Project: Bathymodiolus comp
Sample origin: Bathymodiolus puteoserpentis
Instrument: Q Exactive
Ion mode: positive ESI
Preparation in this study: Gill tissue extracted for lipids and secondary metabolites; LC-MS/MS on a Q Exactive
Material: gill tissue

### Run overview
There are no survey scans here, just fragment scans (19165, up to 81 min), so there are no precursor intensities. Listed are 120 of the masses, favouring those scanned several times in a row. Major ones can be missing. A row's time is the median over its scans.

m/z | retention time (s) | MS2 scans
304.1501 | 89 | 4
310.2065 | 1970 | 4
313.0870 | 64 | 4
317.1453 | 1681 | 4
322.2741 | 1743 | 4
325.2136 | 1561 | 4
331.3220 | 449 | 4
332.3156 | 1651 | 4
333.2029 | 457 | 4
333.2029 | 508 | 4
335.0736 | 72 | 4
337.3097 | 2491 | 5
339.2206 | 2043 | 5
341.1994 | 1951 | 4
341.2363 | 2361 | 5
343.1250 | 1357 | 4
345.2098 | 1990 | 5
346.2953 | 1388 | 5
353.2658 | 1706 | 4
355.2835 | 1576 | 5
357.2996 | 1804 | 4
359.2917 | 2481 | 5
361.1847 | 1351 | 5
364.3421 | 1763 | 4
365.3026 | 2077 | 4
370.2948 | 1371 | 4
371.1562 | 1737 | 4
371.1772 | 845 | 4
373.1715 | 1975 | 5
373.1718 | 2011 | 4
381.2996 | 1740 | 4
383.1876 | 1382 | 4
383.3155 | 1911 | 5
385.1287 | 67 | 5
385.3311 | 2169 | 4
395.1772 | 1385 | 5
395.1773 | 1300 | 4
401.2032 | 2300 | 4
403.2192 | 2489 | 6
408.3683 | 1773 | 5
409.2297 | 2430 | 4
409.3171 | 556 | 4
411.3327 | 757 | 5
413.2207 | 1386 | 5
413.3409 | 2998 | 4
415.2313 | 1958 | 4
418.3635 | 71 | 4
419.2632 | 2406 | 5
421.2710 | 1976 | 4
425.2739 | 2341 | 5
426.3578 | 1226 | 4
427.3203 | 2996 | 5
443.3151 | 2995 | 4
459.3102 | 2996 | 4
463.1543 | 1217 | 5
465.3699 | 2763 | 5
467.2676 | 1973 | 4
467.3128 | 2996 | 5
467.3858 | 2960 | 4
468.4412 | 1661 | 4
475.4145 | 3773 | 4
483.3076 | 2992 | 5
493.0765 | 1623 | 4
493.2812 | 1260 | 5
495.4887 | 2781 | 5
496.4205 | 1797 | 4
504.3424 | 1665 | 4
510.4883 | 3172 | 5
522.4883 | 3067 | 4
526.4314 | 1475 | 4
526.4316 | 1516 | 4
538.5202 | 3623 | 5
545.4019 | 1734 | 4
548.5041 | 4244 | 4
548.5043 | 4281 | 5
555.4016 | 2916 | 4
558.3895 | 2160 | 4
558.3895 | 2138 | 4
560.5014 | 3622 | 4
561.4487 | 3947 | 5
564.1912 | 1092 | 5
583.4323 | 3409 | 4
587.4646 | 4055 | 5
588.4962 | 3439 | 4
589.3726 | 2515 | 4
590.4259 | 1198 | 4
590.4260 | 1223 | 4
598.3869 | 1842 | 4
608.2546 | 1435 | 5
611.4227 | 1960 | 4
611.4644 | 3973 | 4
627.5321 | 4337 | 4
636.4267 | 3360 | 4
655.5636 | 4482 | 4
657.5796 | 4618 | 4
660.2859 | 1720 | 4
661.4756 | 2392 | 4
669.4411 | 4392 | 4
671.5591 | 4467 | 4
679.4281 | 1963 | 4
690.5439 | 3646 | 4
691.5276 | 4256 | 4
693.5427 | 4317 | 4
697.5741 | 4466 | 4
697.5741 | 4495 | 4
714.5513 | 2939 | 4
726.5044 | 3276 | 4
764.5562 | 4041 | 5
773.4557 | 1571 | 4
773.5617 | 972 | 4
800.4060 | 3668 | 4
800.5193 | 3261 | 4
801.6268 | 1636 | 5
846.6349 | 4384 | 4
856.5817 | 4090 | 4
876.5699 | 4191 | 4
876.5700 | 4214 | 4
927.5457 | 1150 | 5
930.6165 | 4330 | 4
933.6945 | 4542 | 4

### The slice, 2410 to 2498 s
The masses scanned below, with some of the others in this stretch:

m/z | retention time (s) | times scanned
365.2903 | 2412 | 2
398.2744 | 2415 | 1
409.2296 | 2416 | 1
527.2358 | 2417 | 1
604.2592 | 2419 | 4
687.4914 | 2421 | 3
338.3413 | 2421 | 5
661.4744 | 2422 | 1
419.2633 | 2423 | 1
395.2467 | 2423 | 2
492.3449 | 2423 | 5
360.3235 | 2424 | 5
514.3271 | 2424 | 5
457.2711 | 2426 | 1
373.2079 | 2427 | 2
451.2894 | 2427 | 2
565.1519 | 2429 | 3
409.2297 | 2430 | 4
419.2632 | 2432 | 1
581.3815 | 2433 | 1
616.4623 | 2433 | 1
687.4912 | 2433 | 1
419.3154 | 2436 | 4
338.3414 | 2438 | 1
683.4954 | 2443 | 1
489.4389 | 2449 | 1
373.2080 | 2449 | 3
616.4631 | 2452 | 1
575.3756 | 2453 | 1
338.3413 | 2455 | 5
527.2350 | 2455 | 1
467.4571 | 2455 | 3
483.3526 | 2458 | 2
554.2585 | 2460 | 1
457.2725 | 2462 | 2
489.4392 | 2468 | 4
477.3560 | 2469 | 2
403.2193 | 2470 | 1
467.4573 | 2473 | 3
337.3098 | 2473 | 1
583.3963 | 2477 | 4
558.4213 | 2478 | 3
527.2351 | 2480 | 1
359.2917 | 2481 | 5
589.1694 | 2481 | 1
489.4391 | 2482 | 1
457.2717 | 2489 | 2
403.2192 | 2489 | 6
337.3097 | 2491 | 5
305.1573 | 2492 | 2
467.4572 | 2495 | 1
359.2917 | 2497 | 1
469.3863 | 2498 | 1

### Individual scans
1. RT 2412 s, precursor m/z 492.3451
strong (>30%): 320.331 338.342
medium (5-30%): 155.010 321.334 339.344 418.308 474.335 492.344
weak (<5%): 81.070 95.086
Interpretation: Ion formula C25H51NO6P+; adduct and structure open.

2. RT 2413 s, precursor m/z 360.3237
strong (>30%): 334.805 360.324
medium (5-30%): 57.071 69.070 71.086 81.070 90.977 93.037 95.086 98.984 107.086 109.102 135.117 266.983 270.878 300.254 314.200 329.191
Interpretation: Ion formula C22H43NNaO+; adduct and structure open. Another ion of the same compound would help confirm this.

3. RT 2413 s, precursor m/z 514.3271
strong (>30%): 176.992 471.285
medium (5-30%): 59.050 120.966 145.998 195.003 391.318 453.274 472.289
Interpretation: Likely the lipid LPE O-20:2 (C25H50NO6P, [M+Na]+).
Fragment ions:
m/z 59.050 C3H7O+
m/z 145.998 C2H6NNaO3P+
m/z 176.992 C3H7NaO5P+
m/z 195.003 C3H9NaO6P+
m/z 391.318 C23H44NaO3+
m/z 471.285 C23H45NaO6P+ (loss of C2H5N)

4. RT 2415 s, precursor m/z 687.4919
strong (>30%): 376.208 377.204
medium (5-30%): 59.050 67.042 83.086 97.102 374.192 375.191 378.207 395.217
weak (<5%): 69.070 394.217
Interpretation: Small ions: 97.102 C7H13+, 83.086 C6H11+. No formula scored well. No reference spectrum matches.

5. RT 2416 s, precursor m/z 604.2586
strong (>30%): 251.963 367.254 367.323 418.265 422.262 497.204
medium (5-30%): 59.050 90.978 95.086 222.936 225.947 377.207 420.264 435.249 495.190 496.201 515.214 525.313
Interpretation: Small ions: 95.086 C7H11+. No formula scored well. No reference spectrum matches.

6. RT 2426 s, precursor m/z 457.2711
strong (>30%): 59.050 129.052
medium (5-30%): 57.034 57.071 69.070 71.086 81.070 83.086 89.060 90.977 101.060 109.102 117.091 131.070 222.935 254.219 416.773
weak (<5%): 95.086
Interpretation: [M+K]+ of C26H42O4; a weak lead is Maxacalcitol, C=C1C(=CC=C2CCCC3(C)C2CCC3C(C)OCCC(C)(C)O)CC(O)CC1O or something close to it. Another ion of the same compound would help confirm this.
Fragment ions:
m/z 57.034 C3H5O+
m/z 57.071 C4H9+
m/z 59.050 C3H7O+
m/z 69.070 C5H9+
m/z 71.086 C5H11+
m/z 81.070 C6H9+
m/z 83.086 C6H11+
m/z 95.086 C7H11+
m/z 101.060 C5H9O2+
m/z 109.102 C8H13+
m/z 117.091 C6H13O2+
m/z 131.070 C6H11O3+

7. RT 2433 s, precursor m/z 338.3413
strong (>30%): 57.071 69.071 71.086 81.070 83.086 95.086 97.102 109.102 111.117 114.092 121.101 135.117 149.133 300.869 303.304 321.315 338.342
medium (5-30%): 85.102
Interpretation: C22H43NO, seen as [M+H]+: FA 22:1 amide.
Fragment ions:
m/z 57.071 C4H9+
m/z 69.071 C5H9+
m/z 71.086 C5H11+
m/z 81.070 C6H9+
m/z 83.086 C6H11+
m/z 85.102 C6H13+
m/z 95.086 C7H11+
m/z 97.102 C7H13+
m/z 109.102 C8H13+
m/z 111.117 C8H15+
m/z 114.092 C6H12NO+
m/z 121.101 C9H13+
m/z 135.117 C10H15+
m/z 149.133 C11H17+
m/z 321.315 C22H41O+ (loss of NH3)
m/z 338.342 precursor

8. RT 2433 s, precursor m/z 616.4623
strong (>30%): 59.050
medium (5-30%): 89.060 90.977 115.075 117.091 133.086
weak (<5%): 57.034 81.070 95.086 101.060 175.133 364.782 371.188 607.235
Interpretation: [M+NH4]+ of C30H62O11: PPG (10), CC(O)COC(C)COC(C)COC(C)COC(C)COC(C)COC(C)COC(C)COC(C)COC(C)CO, or an isomer much like it.
Fragment ions:
m/z 57.034 C3H5O+
m/z 59.050 C3H7O+
m/z 89.060 C4H9O2+
m/z 95.086 C7H11+
m/z 101.060 C5H9O2+
m/z 115.075 C6H11O2+
m/z 117.091 C6H13O2+
m/z 133.086 C6H13O3+
m/z 175.133 C9H19O3+
Possible structures for C30H62O11 [M+NH4]+ (probability):
PPG (10), CC(O)COC(C)COC(C)COC(C)COC(C)COC(C)COC(C)COC(C)COC(C)COC(C)CO 0.39
CC(O)COC(C)COC(C)COC(C)COC(C)COCC(C)OCC(C)OCC(C)OCC(C)OCC(C)O 0.06
something else 0.55

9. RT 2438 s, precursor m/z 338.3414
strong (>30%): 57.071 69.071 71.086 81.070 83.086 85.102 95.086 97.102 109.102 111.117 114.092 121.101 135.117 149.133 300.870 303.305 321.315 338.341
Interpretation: Ion formula C22H44NO+; adduct and structure open.
Fragment ions:
m/z 57.071 C4H9+
m/z 69.071 C5H9+
m/z 71.086 C5H11+
m/z 81.070 C6H9+
m/z 83.086 C6H11+
m/z 85.102 C6H13+
m/z 95.086 C7H11+
m/z 97.102 C7H13+
m/z 109.102 C8H13+
m/z 111.117 C8H15+
m/z 114.092 C6H12NO+
m/z 121.101 C9H13+
m/z 135.117 C10H15+
m/z 149.133 C11H17+
m/z 303.305 C22H39+ (loss of H2O + NH3)
m/z 338.341 precursor

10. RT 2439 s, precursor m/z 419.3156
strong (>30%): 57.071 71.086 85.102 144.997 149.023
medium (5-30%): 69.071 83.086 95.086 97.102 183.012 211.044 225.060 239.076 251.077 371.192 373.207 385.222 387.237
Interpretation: C26H43O4+; most likely C26H42O4 as [M+H]+. No structure assigned.
Fragment ions:
m/z 57.071 C4H9+
m/z 69.071 C5H9+
m/z 71.086 C5H11+
m/z 83.086 C6H11+
m/z 85.102 C6H13+
m/z 95.086 C7H11+
m/z 97.102 C7H13+
m/z 149.023 C8H5O3+
Possible structures for C26H42O4 [M+H]+ (probability):
Maxacalcitol, C=C1C(=CC=C2CCCC3(C)C2CCC3C(C)OCCC(C)(C)O)CC(O)CC1O 0.35
Diisononyl phthalate, CC(C)CCCCCCOC(=O)c1ccccc1C(=O)OCCCCCCC(C)C 0.07
bis(4,5,5-trimethylhexyl) benzene-1,2-dicarboxylate, CC(CCCOC(=O)c1ccccc1C(=O)OCCCC(C)C(C)(C)C)C(C)(C)C 0.04
Octyl decyl phthalate, CCCCCCCCCCOC(=O)c1ccccc1C(=O)OCCCCCCCC 0.04
bis(4,5-dimethylheptyl) benzene-1,2-dicarboxylate, CCC(C)C(C)CCCOC(=O)c1ccccc1C(=O)OCCCC(C)C(C)CC 0.04
something else 0.46

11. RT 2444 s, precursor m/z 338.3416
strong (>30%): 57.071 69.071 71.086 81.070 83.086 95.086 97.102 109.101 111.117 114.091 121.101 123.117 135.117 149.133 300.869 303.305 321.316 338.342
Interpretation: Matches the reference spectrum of FA 22:1 amide: C22H43NO, ion [M+H]+.
Fragment ions:
m/z 57.071 C4H9+
m/z 69.071 C5H9+
m/z 71.086 C5H11+
m/z 81.070 C6H9+
m/z 83.086 C6H11+
m/z 95.086 C7H11+
m/z 97.102 C7H13+
m/z 109.101 C8H13+
m/z 111.117 C8H15+
m/z 114.091 C6H12NO+
m/z 121.101 C9H13+
m/z 123.117 C9H15+
m/z 135.117 C10H15+
m/z 149.133 C11H17+
m/z 303.305 C22H39+ (loss of H2O + NH3)
m/z 321.316 C22H41O+ (loss of NH3)
m/z 338.342 precursor

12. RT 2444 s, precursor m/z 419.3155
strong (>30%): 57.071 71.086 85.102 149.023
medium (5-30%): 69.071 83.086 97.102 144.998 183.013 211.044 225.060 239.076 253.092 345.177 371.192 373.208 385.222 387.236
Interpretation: C26H43O4+; most likely C26H42O4 as [M+H]+. No structure assigned.
Fragment ions:
m/z 57.071 C4H9+
m/z 69.071 C5H9+
m/z 71.086 C5H11+
m/z 83.086 C6H11+
m/z 85.102 C6H13+
m/z 97.102 C7H13+
m/z 149.023 C8H5O3+
Possible structures for C26H42O4 [M+H]+ (probability):
Maxacalcitol, C=C1C(=CC=C2CCCC3(C)C2CCC3C(C)OCCC(C)(C)O)CC(O)CC1O 0.35
Diisononyl phthalate, CC(C)CCCCCCOC(=O)c1ccccc1C(=O)OCCCCCCC(C)C 0.10
Octyl decyl phthalate, CCCCCCCCCCOC(=O)c1ccccc1C(=O)OCCCCCCCC 0.06
something else 0.49

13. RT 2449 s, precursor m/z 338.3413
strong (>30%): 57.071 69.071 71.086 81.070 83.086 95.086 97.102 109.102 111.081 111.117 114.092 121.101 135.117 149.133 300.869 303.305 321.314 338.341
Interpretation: Ion formula C22H44NO+; adduct and structure open. Class: Fatty Acyls.
Fragment ions:
m/z 57.071 C4H9+
m/z 69.071 C5H9+
m/z 71.086 C5H11+
m/z 81.070 C6H9+
m/z 83.086 C6H11+
m/z 95.086 C7H11+
m/z 97.102 C7H13+
m/z 109.102 C8H13+
m/z 111.081 C7H11O+
m/z 111.117 C8H15+
m/z 114.092 C6H12NO+
m/z 121.101 C9H13+
m/z 135.117 C10H15+
m/z 149.133 C11H17+
m/z 303.305 C22H39+ (loss of H2O + NH3)
m/z 338.341 precursor

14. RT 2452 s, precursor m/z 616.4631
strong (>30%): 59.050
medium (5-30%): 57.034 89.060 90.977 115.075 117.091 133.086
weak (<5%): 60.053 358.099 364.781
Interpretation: [M+NH4]+ of C30H62O11: PPG (10), CC(O)COC(C)COC(C)COC(C)COC(C)COC(C)COC(C)COC(C)COC(C)COC(C)CO, or an isomer much like it.
Fragment ions:
m/z 57.034 C3H5O+
m/z 59.050 C3H7O+
m/z 89.060 C4H9O2+
m/z 115.075 C6H11O2+
m/z 117.091 C6H13O2+
m/z 133.086 C6H13O3+
Possible structures for C30H62O11 [M+NH4]+ (probability):
PPG (10), CC(O)COC(C)COC(C)COC(C)COC(C)COC(C)COC(C)COC(C)COC(C)COC(C)CO 0.29
something else 0.71

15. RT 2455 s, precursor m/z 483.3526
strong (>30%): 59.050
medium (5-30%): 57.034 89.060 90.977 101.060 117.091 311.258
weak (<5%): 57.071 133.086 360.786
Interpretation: [M+H]+ of C24H50O9: PPG (8), CC(O)COC(C)COC(C)COC(C)COC(C)COC(C)COC(C)COC(C)CO, or an isomer much like it.
Fragment ions:
m/z 57.034 C3H5O+
m/z 57.071 C4H9+
m/z 59.050 C3H7O+
m/z 89.060 C4H9O2+
m/z 101.060 C5H9O2+
m/z 117.091 C6H13O2+
Possible structures for C24H50O9 [M+H]+ (probability):
PPG (8), CC(O)COC(C)COC(C)COC(C)COC(C)COC(C)COC(C)COC(C)CO 0.43
something else 0.57

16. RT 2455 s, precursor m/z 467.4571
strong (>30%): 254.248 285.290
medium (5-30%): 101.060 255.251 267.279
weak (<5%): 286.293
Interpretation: C29H59N2O2+; most likely C29H58N2O2 as [M+H]+. No structure assigned.
Fragment ions:
m/z 101.060 C5H9O2+
m/z 254.248 C16H32NO+
Possible structures for C29H58N2O2 [M+H]+ (probability):
CCCCCCCCCCCC(=O)N(C)CCCN(C)C(=O)CCCCCCCCCCC (in silico) 0.21
something else 0.79

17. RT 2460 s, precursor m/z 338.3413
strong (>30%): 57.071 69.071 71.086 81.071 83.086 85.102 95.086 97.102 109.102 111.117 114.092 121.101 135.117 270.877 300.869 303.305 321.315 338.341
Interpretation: Tentatively the lipid FA 22:1 amide (C22H43NO, [M+H]+).
Fragment ions:
m/z 57.071 C4H9+
m/z 69.071 C5H9+
m/z 71.086 C5H11+
m/z 81.071 C6H9+
m/z 83.086 C6H11+
m/z 85.102 C6H13+
m/z 95.086 C7H11+
m/z 97.102 C7H13+
m/z 109.102 C8H13+
m/z 111.117 C8H15+
m/z 114.092 C6H12NO+
m/z 121.101 C9H13+
m/z 135.117 C10H15+
m/z 303.305 C22H39+ (loss of H2O + NH3)
m/z 321.315 C22H41O+ (loss of NH3)
m/z 338.341 precursor

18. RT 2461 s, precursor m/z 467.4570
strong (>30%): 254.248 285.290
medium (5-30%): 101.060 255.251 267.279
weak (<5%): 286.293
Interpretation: C29H59N2O2+; most likely C29H58N2O2 as [M+H]+. No structure assigned.
Fragment ions:
m/z 101.060 C5H9O2+
m/z 254.248 C16H32NO+
Possible structures for C29H58N2O2 [M+H]+ (probability):
CCCCCCCCCCCC(=O)N(C)CCCN(C)C(=O)CCCCCCCCCCC (in silico) 0.21
something else 0.79

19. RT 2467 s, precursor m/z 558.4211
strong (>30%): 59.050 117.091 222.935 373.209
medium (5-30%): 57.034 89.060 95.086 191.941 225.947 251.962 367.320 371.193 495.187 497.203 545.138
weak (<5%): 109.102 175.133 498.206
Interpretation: [M+NH4]+ of C27H56O10: PPG (9), CC(O)COC(C)COC(C)COC(C)COC(C)COC(C)COC(C)COC(C)COC(C)CO, or an isomer much like it.
Fragment ions:
m/z 57.034 C3H5O+
m/z 59.050 C3H7O+
m/z 89.060 C4H9O2+
m/z 95.086 C7H11+
m/z 109.102 C8H13+
m/z 117.091 C6H13O2+
m/z 175.133 C9H19O3+
m/z 373.209 C15H33O10+
Possible structures for C27H56O10 [M+NH4]+ (probability):
PPG (9), CC(O)COC(C)COC(C)COC(C)COC(C)COC(C)COC(C)COC(C)COC(C)CO 0.46
something else 0.54

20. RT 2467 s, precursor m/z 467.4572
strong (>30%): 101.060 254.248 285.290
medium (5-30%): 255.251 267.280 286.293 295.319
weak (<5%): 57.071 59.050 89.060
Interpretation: C29H59N2O2+; most likely C29H58N2O2 as [M+H]+. No structure assigned. Class: Fatty Acyls.
Fragment ions:
m/z 59.050 C3H7O+
m/z 101.060 C5H9O2+
m/z 254.248 C16H32NO+
m/z 267.280 C17H35N2+
Possible structures for C29H58N2O2 [M+H]+ (probability):
CCCCCCCCCCCC(=O)N(C)CCCN(C)C(=O)CCCCCCCCCCC (in silico) 0.21
something else 0.79

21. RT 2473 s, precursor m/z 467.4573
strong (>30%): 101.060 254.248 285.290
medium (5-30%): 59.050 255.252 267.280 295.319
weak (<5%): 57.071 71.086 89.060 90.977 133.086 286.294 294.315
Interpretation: C29H59N2O2+; most likely C29H58N2O2 as [M+H]+. No structure assigned. Class: Fatty Acyls.
Fragment ions:
m/z 57.071 C4H9+
m/z 59.050 C3H7O+
m/z 101.060 C5H9O2+
m/z 254.248 C16H32NO+
m/z 267.280 C17H35N2+
m/z 285.290 C17H37N2O+
Possible structures for C29H58N2O2 [M+H]+ (probability):
CCCCCCCCCCCC(=O)N(C)CCCN(C)C(=O)CCCCCCCCCCC (in silico) 0.21
something else 0.79

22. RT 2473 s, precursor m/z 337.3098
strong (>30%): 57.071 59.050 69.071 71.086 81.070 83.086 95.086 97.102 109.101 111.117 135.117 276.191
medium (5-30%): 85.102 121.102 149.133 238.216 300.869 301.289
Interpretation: C22H41O2+; most likely C22H40O2 as [M+H]+. No structure assigned.
Fragment ions:
m/z 57.071 C4H9+
m/z 59.050 C3H7O+
m/z 69.071 C5H9+
m/z 71.086 C5H11+
m/z 81.070 C6H9+
m/z 83.086 C6H11+
m/z 85.102 C6H13+
m/z 95.086 C7H11+
m/z 97.102 C7H13+
m/z 109.101 C8H13+
m/z 111.117 C8H15+
m/z 121.102 C9H13+
m/z 135.117 C10H15+
m/z 149.133 C11H17+
m/z 301.289 C22H37+ (loss of 2 H2O)

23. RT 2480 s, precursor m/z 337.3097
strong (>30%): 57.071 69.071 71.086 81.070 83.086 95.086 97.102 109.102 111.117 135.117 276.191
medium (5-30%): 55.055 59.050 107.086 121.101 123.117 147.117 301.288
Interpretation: C22H41O2+; most likely C22H40O2 as [M+H]+. No structure assigned.
Fragment ions:
m/z 55.055 C4H7+
m/z 57.071 C4H9+
m/z 59.050 C3H7O+
m/z 69.071 C5H9+
m/z 71.086 C5H11+
m/z 81.070 C6H9+
m/z 83.086 C6H11+
m/z 95.086 C7H11+
m/z 97.102 C7H13+
m/z 107.086 C8H11+
m/z 109.102 C8H13+
m/z 111.117 C8H15+
m/z 121.101 C9H13+
m/z 123.117 C9H15+
m/z 135.117 C10H15+
m/z 147.117 C11H15+

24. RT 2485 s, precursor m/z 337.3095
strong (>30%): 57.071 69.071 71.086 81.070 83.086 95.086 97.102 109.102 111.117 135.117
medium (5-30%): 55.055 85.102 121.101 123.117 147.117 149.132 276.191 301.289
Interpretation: C22H41O2+; most likely C22H40O2 as [M+H]+. No structure assigned.
Fragment ions:
m/z 55.055 C4H7+
m/z 57.071 C4H9+
m/z 69.071 C5H9+
m/z 71.086 C5H11+
m/z 81.070 C6H9+
m/z 83.086 C6H11+
m/z 85.102 C6H13+
m/z 95.086 C7H11+
m/z 97.102 C7H13+
m/z 109.102 C8H13+
m/z 111.117 C8H15+
m/z 121.101 C9H13+
m/z 123.117 C9H15+
m/z 135.117 C10H15+
m/z 147.117 C11H15+
m/z 149.132 C11H17+

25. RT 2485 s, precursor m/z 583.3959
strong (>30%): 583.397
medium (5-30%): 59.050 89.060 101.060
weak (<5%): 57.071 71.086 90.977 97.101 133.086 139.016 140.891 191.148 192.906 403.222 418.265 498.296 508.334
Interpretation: C34H56NaO6+; most likely C34H56O6 as [M+Na]+. No structure assigned. Another ion of the same compound would help confirm this.
Fragment ions:
m/z 59.050 C3H7O+
m/z 71.086 C5H11+
m/z 101.060 C5H9O2+
m/z 583.397 precursor

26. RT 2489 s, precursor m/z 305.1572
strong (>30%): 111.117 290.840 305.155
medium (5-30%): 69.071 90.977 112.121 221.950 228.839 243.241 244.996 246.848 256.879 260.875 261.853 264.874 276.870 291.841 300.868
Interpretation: Small ions: 111.117 C8H15+, 69.071 C5H9+. No formula scored well. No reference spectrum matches.

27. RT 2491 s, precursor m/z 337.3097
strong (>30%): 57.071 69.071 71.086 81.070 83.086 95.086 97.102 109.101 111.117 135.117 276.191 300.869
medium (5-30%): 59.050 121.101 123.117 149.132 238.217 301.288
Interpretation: C22H41O2+; most likely C22H40O2 as [M+H]+. No structure assigned.
Fragment ions:
m/z 57.071 C4H9+
m/z 59.050 C3H7O+
m/z 69.071 C5H9+
m/z 71.086 C5H11+
m/z 81.070 C6H9+
m/z 83.086 C6H11+
m/z 95.086 C7H11+
m/z 97.102 C7H13+
m/z 109.101 C8H13+
m/z 111.117 C8H15+
m/z 121.101 C9H13+
m/z 123.117 C9H15+
m/z 135.117 C10H15+
m/z 149.132 C11H17+

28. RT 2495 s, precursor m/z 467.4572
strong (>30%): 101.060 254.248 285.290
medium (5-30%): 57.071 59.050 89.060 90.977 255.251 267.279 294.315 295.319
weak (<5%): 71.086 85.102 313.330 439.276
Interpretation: C29H59N2O2+; most likely C29H58N2O2 as [M+H]+. No structure assigned.
Fragment ions:
m/z 57.071 C4H9+
m/z 59.050 C3H7O+
m/z 85.102 C6H13+
m/z 101.060 C5H9O2+
m/z 254.248 C16H32NO+
m/z 285.290 C17H37N2O+
Possible structures for C29H58N2O2 [M+H]+ (probability):
CCCCCCCCCCCC(=O)N(C)CCCN(C)C(=O)CCCCCCCCCCC (in silico) 0.21
something else 0.79

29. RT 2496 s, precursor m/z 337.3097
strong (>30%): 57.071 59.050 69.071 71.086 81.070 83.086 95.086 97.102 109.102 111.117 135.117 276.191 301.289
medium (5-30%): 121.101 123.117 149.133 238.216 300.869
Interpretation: Ion formula C22H41O2+; adduct and structure open.
Fragment ions:
m/z 57.071 C4H9+
m/z 59.050 C3H7O+
m/z 69.071 C5H9+
m/z 71.086 C5H11+
m/z 81.070 C6H9+
m/z 83.086 C6H11+
m/z 95.086 C7H11+
m/z 97.102 C7H13+
m/z 109.102 C8H13+
m/z 111.117 C8H15+
m/z 121.101 C9H13+
m/z 123.117 C9H15+
m/z 135.117 C10H15+
m/z 149.133 C11H17+
m/z 301.289 C22H37+ (loss of 2 H2O)

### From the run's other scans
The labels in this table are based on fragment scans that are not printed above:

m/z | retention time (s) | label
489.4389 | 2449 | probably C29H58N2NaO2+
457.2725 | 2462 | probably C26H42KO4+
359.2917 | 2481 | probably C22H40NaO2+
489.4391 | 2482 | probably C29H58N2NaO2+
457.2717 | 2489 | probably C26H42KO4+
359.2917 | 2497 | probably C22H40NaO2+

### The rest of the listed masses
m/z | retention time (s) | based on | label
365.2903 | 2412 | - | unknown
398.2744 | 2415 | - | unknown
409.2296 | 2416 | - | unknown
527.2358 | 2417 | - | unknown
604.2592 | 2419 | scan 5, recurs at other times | unknown (perhaps background, or a peak's tail)
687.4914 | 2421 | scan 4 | unknown
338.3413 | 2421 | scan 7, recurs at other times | putatively FA 22:1 amide, C22H43NO [M+H]+, usually a lab contaminant (perhaps background, or a peak's tail)
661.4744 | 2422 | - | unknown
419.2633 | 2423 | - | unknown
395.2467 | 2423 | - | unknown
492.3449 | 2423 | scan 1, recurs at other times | probably C25H51NO6P+ (perhaps background, or a peak's tail)
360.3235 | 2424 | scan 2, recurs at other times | probably C22H43NNaO+ (perhaps background, or a peak's tail)
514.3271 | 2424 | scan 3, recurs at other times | likely LPE O-20:2, C25H50NO6P [M+Na]+ (perhaps background, or a peak's tail)
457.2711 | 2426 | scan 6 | tentatively Maxacalcitol or an isomer, C26H42O4 [M+K]+
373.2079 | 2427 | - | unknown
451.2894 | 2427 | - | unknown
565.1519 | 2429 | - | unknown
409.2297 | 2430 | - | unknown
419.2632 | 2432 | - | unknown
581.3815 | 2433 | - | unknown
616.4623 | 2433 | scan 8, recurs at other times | PPG (10) or an isomer, C30H62O11 [M+NH4]+, usually a lab contaminant (perhaps background, or a peak's tail)
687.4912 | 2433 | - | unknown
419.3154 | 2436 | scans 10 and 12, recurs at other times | probably C26H42O4 [M+H]+ (perhaps background, or a peak's tail)
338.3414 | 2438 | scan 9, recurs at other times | C22H44NO+ (perhaps background, or a peak's tail)
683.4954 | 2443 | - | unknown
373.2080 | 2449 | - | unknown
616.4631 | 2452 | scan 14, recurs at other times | PPG (10) or an isomer, C30H62O11 [M+NH4]+, usually a lab contaminant (perhaps background, or a peak's tail)
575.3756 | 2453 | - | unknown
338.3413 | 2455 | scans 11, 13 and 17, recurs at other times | putatively FA 22:1 amide, C22H43NO [M+H]+, usually a lab contaminant (perhaps background, or a peak's tail)
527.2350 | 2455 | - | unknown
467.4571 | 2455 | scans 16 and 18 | probably C29H58N2O2 [M+H]+
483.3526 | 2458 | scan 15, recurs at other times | PPG (8) or an isomer, C24H50O9 [M+H]+, usually a lab contaminant (perhaps background, or a peak's tail)
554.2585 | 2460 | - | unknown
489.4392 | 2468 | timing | probably [M+Na]+ of the molecule that gives 467.4573 (C29H58N2O2)
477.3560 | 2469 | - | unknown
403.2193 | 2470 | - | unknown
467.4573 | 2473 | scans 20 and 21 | probably C29H58N2O2 [M+H]+
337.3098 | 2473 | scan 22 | probably C22H40O2 [M+H]+
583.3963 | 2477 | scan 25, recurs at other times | probably C34H56O6 [M+Na]+ (perhaps background, or a peak's tail)
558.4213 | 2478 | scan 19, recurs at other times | PPG (9) or an isomer, C27H56O10 [M+NH4]+, usually a lab contaminant (perhaps background, or a peak's tail)
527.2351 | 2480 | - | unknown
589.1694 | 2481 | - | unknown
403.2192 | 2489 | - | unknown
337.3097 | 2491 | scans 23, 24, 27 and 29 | probably C22H40O2 [M+H]+
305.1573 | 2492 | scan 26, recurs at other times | unknown (perhaps background, or a peak's tail)
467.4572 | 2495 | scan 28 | probably C29H58N2O2 [M+H]+
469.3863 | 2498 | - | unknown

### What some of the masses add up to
- At 2473 s, 2 masses probably come from one molecule, C29H58N2O2: 467.4573 [M+H]+ and 489.4392 [M+Na]+.